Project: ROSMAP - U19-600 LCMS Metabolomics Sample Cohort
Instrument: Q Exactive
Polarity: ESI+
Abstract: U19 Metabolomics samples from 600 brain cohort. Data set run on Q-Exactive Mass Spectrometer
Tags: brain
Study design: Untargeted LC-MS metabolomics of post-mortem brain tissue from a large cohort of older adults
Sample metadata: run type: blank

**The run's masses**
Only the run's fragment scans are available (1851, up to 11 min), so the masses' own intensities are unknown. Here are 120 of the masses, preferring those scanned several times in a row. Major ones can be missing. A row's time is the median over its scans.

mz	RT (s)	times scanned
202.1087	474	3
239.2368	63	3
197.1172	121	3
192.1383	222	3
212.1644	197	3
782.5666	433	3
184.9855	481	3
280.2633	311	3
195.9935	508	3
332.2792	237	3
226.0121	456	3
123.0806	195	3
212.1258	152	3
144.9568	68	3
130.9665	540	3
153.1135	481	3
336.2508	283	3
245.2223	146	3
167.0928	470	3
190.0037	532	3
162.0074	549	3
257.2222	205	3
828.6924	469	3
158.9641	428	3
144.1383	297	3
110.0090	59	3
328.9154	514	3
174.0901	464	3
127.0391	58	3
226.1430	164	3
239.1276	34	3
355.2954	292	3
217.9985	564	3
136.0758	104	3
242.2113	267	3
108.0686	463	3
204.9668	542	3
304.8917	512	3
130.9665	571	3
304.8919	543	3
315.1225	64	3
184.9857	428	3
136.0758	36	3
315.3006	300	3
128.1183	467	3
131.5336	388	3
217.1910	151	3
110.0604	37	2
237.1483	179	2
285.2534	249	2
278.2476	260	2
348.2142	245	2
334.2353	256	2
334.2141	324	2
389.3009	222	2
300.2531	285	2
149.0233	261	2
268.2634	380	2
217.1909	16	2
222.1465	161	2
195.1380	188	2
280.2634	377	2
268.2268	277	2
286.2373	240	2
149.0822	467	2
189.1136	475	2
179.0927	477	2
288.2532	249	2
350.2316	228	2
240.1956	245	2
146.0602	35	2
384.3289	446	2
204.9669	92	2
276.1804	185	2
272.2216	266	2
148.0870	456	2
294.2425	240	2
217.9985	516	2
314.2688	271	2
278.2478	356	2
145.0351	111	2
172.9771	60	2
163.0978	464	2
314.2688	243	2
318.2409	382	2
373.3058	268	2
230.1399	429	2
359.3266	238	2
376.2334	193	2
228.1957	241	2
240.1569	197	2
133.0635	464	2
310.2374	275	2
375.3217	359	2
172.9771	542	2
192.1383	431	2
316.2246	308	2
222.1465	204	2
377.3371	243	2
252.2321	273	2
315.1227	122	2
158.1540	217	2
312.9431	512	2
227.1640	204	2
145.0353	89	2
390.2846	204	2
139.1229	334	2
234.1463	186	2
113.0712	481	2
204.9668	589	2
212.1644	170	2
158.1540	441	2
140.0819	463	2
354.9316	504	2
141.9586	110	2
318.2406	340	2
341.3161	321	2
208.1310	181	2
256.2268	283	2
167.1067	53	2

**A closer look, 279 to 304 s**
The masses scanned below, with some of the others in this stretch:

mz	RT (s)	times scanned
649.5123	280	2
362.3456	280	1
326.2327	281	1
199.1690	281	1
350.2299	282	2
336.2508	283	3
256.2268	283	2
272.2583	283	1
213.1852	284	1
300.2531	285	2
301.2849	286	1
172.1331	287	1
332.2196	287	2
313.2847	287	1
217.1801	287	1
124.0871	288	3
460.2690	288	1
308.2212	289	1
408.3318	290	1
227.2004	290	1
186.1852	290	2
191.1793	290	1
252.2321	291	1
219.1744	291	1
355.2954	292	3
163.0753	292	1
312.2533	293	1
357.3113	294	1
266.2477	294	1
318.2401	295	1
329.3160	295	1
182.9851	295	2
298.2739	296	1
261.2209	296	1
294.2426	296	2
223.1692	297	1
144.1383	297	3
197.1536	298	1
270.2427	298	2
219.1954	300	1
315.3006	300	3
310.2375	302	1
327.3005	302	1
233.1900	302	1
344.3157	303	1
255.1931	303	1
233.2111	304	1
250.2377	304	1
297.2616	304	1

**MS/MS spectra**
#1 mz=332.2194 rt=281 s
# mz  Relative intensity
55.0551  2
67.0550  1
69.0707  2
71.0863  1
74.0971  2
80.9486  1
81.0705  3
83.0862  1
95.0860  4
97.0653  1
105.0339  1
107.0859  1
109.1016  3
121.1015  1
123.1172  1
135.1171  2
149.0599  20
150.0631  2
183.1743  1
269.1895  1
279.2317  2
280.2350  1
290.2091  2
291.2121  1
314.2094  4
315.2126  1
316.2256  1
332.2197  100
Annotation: Best ion formula, uncertain: C18H31NNaO3+.
Assigned peaks:
- 332.2197: C18H31NNaO3+ precursor
- 314.2094: C18H29NNaO2+ loss of H2O
- 290.2091: C16H29NNaO2+ loss of C2H2O
- 183.1743: C12H23O+ loss of C6H8NNaO2
- 149.0599: C9H9O2+
- 135.1171: C10H15+ loss of C8H16NNaO3
- 123.1172: C9H15+
- 109.1016: C8H13+
- 107.0859: C8H11+
- 105.0339: C7H5O+
- 97.0653: C6H9O+
- 95.0860: C7H11+
- 83.0862: C6H11+
- 81.0705: C6H9+
- 74.0971: C4H12N+
- 71.0863: C5H11+
- 69.0707: C5H9+
- 67.0550: C5H7+
- 55.0551: C4H7+

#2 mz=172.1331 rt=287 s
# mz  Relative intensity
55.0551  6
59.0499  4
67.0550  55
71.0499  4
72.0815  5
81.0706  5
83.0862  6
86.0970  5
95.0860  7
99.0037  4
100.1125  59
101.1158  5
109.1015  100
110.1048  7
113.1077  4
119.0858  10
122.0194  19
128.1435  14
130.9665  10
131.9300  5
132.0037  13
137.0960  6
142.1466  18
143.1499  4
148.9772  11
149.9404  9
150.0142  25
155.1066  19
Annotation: The ion is C9H18NO2+.
Assigned peaks:
- 155.1066: C9H15O2+ loss of NH3
- 137.0960: C9H13O+ loss of H2O + NH3
- 119.0858: C9H11+ loss of 2 H2O + NH3
- 109.1015: C8H13+ loss of CH5NO2
- 95.0860: C7H11+ loss of C2H7NO2
- 83.0862: C6H11+ loss of C3H7NO2
- 81.0706: C6H9+ loss of C3H9NO2
- 71.0499: C4H7O+ loss of C5H11NO
- 67.0550: C5H7+ loss of C4H11NO2
- 55.0551: C4H7+ loss of C5H11NO2

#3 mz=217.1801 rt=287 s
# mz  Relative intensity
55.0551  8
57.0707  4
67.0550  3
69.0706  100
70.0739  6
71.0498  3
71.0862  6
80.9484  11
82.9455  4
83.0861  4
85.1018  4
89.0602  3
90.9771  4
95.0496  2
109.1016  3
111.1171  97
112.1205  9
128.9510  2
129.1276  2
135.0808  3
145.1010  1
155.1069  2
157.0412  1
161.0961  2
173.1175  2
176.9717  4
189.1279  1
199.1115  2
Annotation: Ion C12H25O3+, likely [M+H]+ of C12H24O3; structure open.
Assigned peaks:
- 111.1171: C8H15+ loss of C4H10O3
- 83.0861: C6H11+ loss of C6H14O3
- 71.0862: C5H11+ loss of C7H14O3
- 69.0706: C5H9+ loss of C7H16O3
- 57.0707: C4H9+ loss of C8H16O3
- 55.0551: C4H7+ loss of C8H18O3
Structure candidates for C12H24O3 [M+H]+, most likely first:
- CC(C)C(=O)OCC(C)(C)C(O)C(C)C, p=0.19
- (1-hydroxy-2,2,4-trimethylpentan-3-yl) 2-methylpropanoate, CC(C)C(=O)OC(C(C)C)C(C)(C)CO, p=0.05
- none of these, p=0.76

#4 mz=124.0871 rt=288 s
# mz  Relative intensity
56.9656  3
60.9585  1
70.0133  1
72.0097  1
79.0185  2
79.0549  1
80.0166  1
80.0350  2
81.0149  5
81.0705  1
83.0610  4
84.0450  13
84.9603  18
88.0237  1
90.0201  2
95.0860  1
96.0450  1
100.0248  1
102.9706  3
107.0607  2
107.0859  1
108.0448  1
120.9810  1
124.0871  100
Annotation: Best ion formula, uncertain: C6H10N3+. This scan alone may not settle the call.

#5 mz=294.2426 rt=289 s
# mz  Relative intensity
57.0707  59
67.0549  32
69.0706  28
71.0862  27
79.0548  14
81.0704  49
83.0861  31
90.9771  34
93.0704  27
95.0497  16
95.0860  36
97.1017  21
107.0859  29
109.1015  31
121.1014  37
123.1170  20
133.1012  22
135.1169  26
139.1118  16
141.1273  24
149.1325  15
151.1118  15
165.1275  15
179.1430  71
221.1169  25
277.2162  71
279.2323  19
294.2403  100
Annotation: Losses from the precursor: NH3 to 277.2162. By mass alone: 165.1275 C11H17O+, 151.1118 C10H15O+, 149.1325 C11H17+, 141.1273 C9H17O+, 139.1118 C9H15O+, 135.1169 C10H15+, 133.1012 C10H13+, 123.1170 C9H15+, 109.1015 C8H13+, 107.0859 C8H11+, 97.1017 C7H13+, 95.0860 C7H11+, 95.0497 C6H7O+, 93.0704 C7H9+, 83.0861 C6H11+, 81.0704 C6H9+, 79.0548 C6H7+, 71.0862 C5H11+, 69.0706 C5H9+, 67.0549 C5H7+.

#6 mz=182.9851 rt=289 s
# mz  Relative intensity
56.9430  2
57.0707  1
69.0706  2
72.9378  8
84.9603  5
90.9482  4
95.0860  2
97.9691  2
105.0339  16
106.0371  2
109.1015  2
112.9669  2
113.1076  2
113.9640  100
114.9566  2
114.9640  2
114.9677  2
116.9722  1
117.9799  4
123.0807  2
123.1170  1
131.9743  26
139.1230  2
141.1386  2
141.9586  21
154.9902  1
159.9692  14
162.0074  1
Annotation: Likely inorganic or metal-containing ion.

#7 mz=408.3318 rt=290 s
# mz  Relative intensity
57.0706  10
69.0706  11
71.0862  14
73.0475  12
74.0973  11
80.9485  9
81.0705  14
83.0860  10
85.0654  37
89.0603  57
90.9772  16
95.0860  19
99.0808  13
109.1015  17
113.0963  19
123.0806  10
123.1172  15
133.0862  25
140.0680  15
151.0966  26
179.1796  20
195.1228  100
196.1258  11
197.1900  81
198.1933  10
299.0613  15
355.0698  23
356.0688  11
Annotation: Ion C21H46NO6+, likely [M+NH4]+ of C21H42O6; structure open.
Assigned peaks:
- 197.1900: C13H25O+
- 195.1228: C8H19O5+
- 179.1796: C13H23+
- 151.0966: C6H15O4+
- 123.1172: C9H15+
- 123.0806: C8H11O+
- 113.0963: C7H13O+
- 109.1015: C8H13+
- 99.0808: C6H11O+
- 95.0860: C7H11+
- 85.0654: C5H9O+
- 83.0860: C6H11+
- 81.0705: C6H9+
- 71.0862: C5H11+
- 69.0706: C5H9+
- 57.0706: C4H9+

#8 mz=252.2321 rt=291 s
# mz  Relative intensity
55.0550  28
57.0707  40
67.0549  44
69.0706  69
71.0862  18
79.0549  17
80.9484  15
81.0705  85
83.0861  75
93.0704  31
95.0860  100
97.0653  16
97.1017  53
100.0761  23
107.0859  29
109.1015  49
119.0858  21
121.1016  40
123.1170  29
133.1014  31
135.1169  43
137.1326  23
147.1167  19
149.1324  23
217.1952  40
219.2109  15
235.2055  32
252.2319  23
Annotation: Tentatively the lipid FA 16:2 amide (C16H29NO, [M+H]+).
Assigned peaks:
- 252.2319: C16H30NO+ precursor
- 235.2055: C16H27O+ loss of NH3
- 217.1952: C16H25+ loss of H2O + NH3
- 149.1324: C11H17+ loss of C5H13NO
- 137.1326: C10H17+ loss of C6H13NO
- 135.1169: C10H15+ loss of C6H15NO
- 133.1014: C10H13+
- 123.1170: C9H15+ loss of C7H15NO
- 119.0858: C9H11+
- 109.1015: C8H13+ loss of C8H17NO
- 107.0859: C8H11+ loss of C8H19NO
- 100.0761: C5H10NO+ loss of C11H20
- 97.1017: C7H13+ loss of C9H17NO
- 97.0653: C6H9O+ loss of C10H21N
- 95.0860: C7H11+ loss of C9H19NO
- 93.0704: C7H9+ loss of C9H21NO
- 83.0861: C6H11+ loss of C10H19NO
- 81.0705: C6H9+ loss of C10H21NO
- 79.0549: C6H7+ loss of C10H23NO
- 71.0862: C5H11+ loss of C11H19NO
- 69.0706: C5H9+ loss of C11H21NO
- 67.0549: C5H7+ loss of C11H23NO
- 57.0707: C4H9+ loss of C12H21NO
- 55.0550: C4H7+ loss of C12H23NO

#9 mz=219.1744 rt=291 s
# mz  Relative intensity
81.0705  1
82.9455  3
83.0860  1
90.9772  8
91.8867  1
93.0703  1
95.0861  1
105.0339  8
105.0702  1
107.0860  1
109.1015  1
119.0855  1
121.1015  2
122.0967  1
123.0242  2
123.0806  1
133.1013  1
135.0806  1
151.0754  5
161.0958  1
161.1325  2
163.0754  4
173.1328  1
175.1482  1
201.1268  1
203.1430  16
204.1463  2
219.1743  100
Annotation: The ion is C15H23O+.
Assigned peaks:
- 219.1743: C15H23O+ precursor
- 203.1430: C14H19O+ loss of CH4
- 175.1482: C13H19+ loss of C2H4O
- 173.1328: C13H17+ loss of C2H6O
- 161.1325: C12H17+ loss of C3H6O
- 161.0958: C11H13O+ loss of C4H10
- 135.0806: C9H11O+ loss of C6H12
- 133.1013: C10H13+ loss of C5H10O
- 123.0806: C8H11O+ loss of C7H12
- 119.0855: C9H11+ loss of C6H12O
- 109.1015: C8H13+ loss of C7H10O
- 107.0860: C8H11+ loss of C7H12O
- 105.0702: C8H9+ loss of C7H14O
- 105.0339: C7H5O+ loss of C8H18
- 95.0861: C7H11+ loss of C8H12O
- 93.0703: C7H9+ loss of C8H14O
- 83.0860: C6H11+ loss of C9H12O
- 81.0705: C6H9+ loss of C9H14O

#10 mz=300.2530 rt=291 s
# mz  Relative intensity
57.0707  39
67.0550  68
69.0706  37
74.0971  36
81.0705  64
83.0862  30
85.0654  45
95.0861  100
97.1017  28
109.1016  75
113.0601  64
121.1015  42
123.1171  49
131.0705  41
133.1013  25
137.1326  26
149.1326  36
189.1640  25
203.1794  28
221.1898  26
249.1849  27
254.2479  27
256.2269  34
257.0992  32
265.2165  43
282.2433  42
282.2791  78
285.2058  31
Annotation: The ion is C17H34NO3+.
Assigned peaks:
- 282.2433: C17H32NO2+ loss of H2O
- 265.2165: C17H29O2+ loss of H2O + NH3
- 254.2479: C16H32NO+ loss of CH2O2
- 221.1898: C15H25O+
- 203.1794: C15H23+
- 189.1640: C14H21+
- 149.1326: C11H17+
- 137.1326: C10H17+ loss of C7H17NO3
- 133.1013: C10H13+
- 131.0705: C6H11O3+ loss of C11H23N
- 123.1171: C9H15+ loss of C8H19NO3
- 113.0601: C6H9O2+ loss of C11H25NO
- 109.1016: C8H13+ loss of C9H21NO3
- 97.1017: C7H13+
- 95.0861: C7H11+
- 85.0654: C5H9O+
- 83.0862: C6H11+
- 81.0705: C6H9+
- 69.0706: C5H9+
- 67.0550: C5H7+
- 57.0707: C4H9+

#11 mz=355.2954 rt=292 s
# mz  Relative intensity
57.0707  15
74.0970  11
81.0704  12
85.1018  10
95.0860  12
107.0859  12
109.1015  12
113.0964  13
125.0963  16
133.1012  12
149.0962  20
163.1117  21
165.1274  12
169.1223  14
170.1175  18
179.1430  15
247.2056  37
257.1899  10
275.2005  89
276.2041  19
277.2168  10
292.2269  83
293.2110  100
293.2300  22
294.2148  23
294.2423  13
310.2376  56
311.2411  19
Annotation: Best ion formula, uncertain: C20H39N2O3+.

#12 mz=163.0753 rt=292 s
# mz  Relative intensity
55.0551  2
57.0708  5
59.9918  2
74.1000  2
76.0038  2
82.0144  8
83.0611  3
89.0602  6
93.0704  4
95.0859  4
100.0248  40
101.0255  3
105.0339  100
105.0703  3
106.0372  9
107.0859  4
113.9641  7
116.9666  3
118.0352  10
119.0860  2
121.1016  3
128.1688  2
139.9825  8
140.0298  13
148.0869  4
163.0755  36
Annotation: The ion is C10H11O2+.
Assigned peaks:
- 163.0755: C10H11O2+ precursor
- 107.0859: C8H11+ loss of C2O2
- 105.0339: C7H5O+ loss of C3H6O
- 93.0704: C7H9+ loss of C3H2O2

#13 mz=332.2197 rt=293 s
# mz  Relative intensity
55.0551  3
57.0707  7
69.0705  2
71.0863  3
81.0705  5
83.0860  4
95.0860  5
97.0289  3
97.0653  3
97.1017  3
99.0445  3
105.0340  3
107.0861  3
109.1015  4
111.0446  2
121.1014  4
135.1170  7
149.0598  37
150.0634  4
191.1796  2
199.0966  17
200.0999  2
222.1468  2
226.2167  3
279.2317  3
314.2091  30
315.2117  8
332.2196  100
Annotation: Best ion formula, uncertain: C18H31NNaO3+.
Assigned peaks:
- 332.2196: C18H31NNaO3+ precursor
- 314.2091: C18H29NNaO2+ loss of H2O
- 226.2167: C14H28NO+ loss of C4H3NaO2
- 222.1468: C11H21NNaO2+ loss of C7H10O
- 191.1796: C14H23+ loss of C4H8NNaO3
- 149.0598: C9H9O2+
- 135.1170: C10H15+ loss of C8H16NNaO3
- 111.0446: C6H7O2+
- 109.1015: C8H13+
- 107.0861: C8H11+
- 105.0340: C7H5O+
- 99.0445: C5H7O2+
- 97.1017: C7H13+
- 97.0653: C6H9O+
- 97.0289: C5H5O2+
- 95.0860: C7H11+
- 83.0860: C6H11+
- 81.0705: C6H9+
- 71.0863: C5H11+
- 69.0705: C5H9+
- 57.0707: C4H9+
- 55.0551: C4H7+

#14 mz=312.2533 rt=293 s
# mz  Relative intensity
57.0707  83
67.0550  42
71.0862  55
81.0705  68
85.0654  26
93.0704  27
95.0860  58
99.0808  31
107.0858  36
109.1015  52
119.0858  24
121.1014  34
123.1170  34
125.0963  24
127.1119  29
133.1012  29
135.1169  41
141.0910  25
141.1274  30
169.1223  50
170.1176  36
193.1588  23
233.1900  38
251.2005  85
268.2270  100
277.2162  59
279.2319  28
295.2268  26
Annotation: The ion is C18H34NO3+.
Assigned peaks:
- 295.2268: C18H31O3+ loss of NH3
- 277.2162: C18H29O2+ loss of H2O + NH3
- 268.2270: C16H30NO2+ loss of C2H4O
- 251.2005: C16H27O2+ loss of C2H7NO
- 233.1900: C16H25O+
- 193.1588: C13H21O+ loss of C5H13NO2
- 170.1176: C9H16NO2+ loss of C9H18O
- 169.1223: C10H17O2+ loss of C8H17NO
- 141.1274: C9H17O+ loss of C9H17NO2
- 141.0910: C8H13O2+ loss of C10H21NO
- 135.1169: C10H15+ loss of C8H19NO3
- 133.1012: C10H13+
- 127.1119: C8H15O+ loss of C10H19NO2
- 125.0963: C8H13O+ loss of C10H21NO2
- 123.1170: C9H15+ loss of C9H19NO3
- 119.0858: C9H11+
- 109.1015: C8H13+
- 107.0858: C8H11+
- 99.0808: C6H11O+
- 95.0860: C7H11+
- 93.0704: C7H9+
- 85.0654: C5H9O+
- 81.0705: C6H9+
- 71.0862: C5H11+
- 67.0550: C5H7+
- 57.0707: C4H9+

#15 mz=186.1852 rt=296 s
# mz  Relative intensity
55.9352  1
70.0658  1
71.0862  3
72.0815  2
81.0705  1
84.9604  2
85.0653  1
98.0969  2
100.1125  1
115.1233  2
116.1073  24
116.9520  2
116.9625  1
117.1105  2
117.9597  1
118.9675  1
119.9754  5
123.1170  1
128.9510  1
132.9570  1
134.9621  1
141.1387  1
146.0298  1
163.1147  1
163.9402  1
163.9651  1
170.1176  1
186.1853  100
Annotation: The ion is C11H24NO+. This scan alone may not settle the call.
Assigned peaks:
- 186.1853: C11H24NO+ precursor
- 123.1170: C9H15+
- 116.1073: C6H14NO+ loss of C5H10
- 100.1125: C6H14N+ loss of C5H10O
- 98.0969: C6H12N+ loss of C5H12O
- 81.0705: C6H9+
- 72.0815: C4H10N+ loss of C7H14O
- 71.0862: C5H11+ loss of C6H13NO
- 70.0658: C4H8N+ loss of C7H16O

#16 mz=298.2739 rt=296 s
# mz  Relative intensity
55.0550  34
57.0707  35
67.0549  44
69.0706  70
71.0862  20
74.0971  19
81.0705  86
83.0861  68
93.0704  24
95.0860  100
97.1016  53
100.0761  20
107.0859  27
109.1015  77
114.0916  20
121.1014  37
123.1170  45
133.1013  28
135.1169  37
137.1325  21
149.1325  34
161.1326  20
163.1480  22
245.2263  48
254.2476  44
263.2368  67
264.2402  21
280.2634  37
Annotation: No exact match. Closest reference: FA 18:2 ([M+H]+ 281.2475), shifted by +17.0265 (+H3N). That gives C18H36NO2+. Most simply ammonia added, most simply the ammonium adduct of the same compound, position undetermined. The formula is firmer than the structure.
Assigned peaks:
- 280.2634: C18H34NO+ loss of H2O
- 263.2368: C18H31O+ loss of H2O + NH3
- 245.2263: C18H29+ loss of 2 H2O + NH3
- 163.1480: C12H19+
- 161.1326: C12H17+
- 149.1325: C11H17+
- 137.1325: C10H17+ loss of C8H19NO2
- 135.1169: C10H15+
- 133.1013: C10H13+
- 123.1170: C9H15+ loss of C9H21NO2
- 114.0916: C6H12NO+ loss of C12H24O
- 109.1015: C8H13+ loss of C10H23NO2
- 107.0859: C8H11+
- 97.1016: C7H13+
- 95.0860: C7H11+
- 93.0704: C7H9+
- 83.0861: C6H11+
- 81.0705: C6H9+
- 74.0971: C4H12N+
- 71.0862: C5H11+
- 69.0706: C5H9+
- 67.0549: C5H7+
- 57.0707: C4H9+

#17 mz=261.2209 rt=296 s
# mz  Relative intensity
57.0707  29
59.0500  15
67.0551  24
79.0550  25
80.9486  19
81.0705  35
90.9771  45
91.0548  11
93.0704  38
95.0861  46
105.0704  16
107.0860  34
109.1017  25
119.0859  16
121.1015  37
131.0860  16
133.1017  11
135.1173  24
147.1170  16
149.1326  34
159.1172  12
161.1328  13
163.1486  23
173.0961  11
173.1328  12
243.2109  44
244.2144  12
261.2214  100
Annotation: The ion is C18H29O+.
Assigned peaks:
- 261.2214: C18H29O+ precursor
- 243.2109: C18H27+ loss of H2O
- 173.1328: C13H17+ loss of C5H12O
- 163.1486: C12H19+ loss of C6H10O
- 161.1328: C12H17+ loss of C6H12O
- 159.1172: C12H15+ loss of C6H14O
- 149.1326: C11H17+ loss of C7H12O
- 147.1170: C11H15+ loss of C7H14O
- 135.1173: C10H15+ loss of C8H14O
- 133.1017: C10H13+ loss of C8H16O
- 131.0860: C10H11+ loss of C8H18O
- 119.0859: C9H11+ loss of C9H18O
- 109.1017: C8H13+ loss of C10H16O
- 107.0860: C8H11+ loss of C10H18O
- 105.0704: C8H9+ loss of C10H20O
- 95.0861: C7H11+ loss of C11H18O
- 93.0704: C7H9+ loss of C11H20O
- 91.0548: C7H7+ loss of C11H22O
- 81.0705: C6H9+ loss of C12H20O
- 79.0550: C6H7+ loss of C12H22O
- 67.0551: C5H7+ loss of C13H22O
- 59.0500: C3H7O+
- 57.0707: C4H9+

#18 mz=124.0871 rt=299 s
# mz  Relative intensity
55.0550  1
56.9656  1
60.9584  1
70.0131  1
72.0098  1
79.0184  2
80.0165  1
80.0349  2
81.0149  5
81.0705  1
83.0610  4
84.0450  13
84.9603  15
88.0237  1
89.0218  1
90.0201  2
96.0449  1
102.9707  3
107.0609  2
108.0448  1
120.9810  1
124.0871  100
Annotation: Best ion formula, uncertain: C6H10N3+. This scan alone may not settle the call.

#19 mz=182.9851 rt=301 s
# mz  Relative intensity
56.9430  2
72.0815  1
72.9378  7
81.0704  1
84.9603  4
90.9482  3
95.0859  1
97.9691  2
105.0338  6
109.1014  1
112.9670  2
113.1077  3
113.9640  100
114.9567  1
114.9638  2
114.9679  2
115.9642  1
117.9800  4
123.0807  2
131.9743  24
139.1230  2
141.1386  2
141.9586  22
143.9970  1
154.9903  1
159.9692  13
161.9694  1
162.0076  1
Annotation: Likely inorganic or metal-containing ion.

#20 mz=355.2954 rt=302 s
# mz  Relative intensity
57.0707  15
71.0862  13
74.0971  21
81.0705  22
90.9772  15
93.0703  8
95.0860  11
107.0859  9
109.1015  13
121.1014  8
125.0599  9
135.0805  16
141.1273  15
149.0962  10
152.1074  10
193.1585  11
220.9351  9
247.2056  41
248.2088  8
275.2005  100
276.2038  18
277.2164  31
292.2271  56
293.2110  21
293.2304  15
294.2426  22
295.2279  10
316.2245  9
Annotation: By mass alone: 152.1074 C9H14NO+, 149.0962 C10H13O+, 141.1273 C9H17O+, 135.0805 C9H11O+, 125.0599 C7H9O2+, 109.1015 C8H13+, 107.0859 C8H11+, 95.0860 C7H11+, 93.0703 C7H9+, 81.0705 C6H9+, 74.0971 C4H12N+, 71.0862 C5H11+.

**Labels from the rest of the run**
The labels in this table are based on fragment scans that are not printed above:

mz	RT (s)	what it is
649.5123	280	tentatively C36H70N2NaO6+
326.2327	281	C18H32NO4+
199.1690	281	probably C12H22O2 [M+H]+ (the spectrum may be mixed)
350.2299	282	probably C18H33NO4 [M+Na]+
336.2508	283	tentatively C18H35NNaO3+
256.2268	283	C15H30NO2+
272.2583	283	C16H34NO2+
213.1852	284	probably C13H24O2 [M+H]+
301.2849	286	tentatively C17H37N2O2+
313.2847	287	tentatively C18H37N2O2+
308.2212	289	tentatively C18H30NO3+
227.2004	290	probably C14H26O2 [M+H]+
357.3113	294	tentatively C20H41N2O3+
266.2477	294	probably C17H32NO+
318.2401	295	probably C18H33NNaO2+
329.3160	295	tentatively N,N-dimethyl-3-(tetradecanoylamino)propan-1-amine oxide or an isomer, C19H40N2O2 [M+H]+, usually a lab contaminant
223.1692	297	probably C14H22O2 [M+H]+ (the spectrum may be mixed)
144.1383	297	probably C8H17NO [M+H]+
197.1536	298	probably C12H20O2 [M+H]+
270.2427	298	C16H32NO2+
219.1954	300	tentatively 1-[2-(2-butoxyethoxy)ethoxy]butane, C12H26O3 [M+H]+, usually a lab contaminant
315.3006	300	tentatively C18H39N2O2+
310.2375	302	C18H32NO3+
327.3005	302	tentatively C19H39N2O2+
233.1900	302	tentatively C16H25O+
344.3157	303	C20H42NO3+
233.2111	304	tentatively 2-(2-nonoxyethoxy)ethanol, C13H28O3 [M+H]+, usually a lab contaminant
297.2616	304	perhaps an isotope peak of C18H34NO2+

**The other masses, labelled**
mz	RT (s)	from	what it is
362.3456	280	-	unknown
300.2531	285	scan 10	C17H34NO3+
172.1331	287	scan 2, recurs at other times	C9H18NO2+ (perhaps background, or a peak's tail)
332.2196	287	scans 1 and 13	tentatively C18H31NNaO3+
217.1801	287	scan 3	probably C12H24O3 [M+H]+
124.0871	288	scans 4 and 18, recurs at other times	tentatively C6H10N3+ (perhaps background, or a peak's tail)
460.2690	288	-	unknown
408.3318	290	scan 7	probably C21H42O6 [M+NH4]+
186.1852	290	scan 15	probably C11H24NO+
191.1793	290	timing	probably [M+H-2H2O]+ of the molecule that gives 227.2004 (C14H26O2)
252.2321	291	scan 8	tentatively FA 16:2 amide, C16H29NO [M+H]+
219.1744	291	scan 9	C15H23O+
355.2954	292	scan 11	tentatively C20H39N2O3+
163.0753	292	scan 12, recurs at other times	C10H11O2+ (perhaps background, or a peak's tail)
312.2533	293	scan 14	C18H34NO3+
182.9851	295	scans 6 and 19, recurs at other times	probably an inorganic or metal-containing ion (perhaps background, or a peak's tail)
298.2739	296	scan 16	C18H36NO2+
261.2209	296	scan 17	C18H29O+
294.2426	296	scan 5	unknown
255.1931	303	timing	probably [M+Na]+ of the molecule that gives 233.2111 (tentatively 2-(2-nonoxyethoxy)ethanol), usually a lab contaminant
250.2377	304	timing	probably [M+NH4]+ of the molecule that gives 233.2111 (tentatively 2-(2-nonoxyethoxy)ethanol), usually a lab contaminant

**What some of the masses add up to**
- At 290 s, 2 masses probably come from one molecule, C14H26O2: 227.2004 [M+H]+ and 191.1793 [M+H-2H2O]+.
- At 304 s, 3 masses probably come from one molecule, tentatively 2-(2-nonoxyethoxy)ethanol (C13H28O3), usually a lab contaminant: 233.2111 [M+H]+, 255.1931 [M+Na]+ and 250.2377 [M+NH4]+.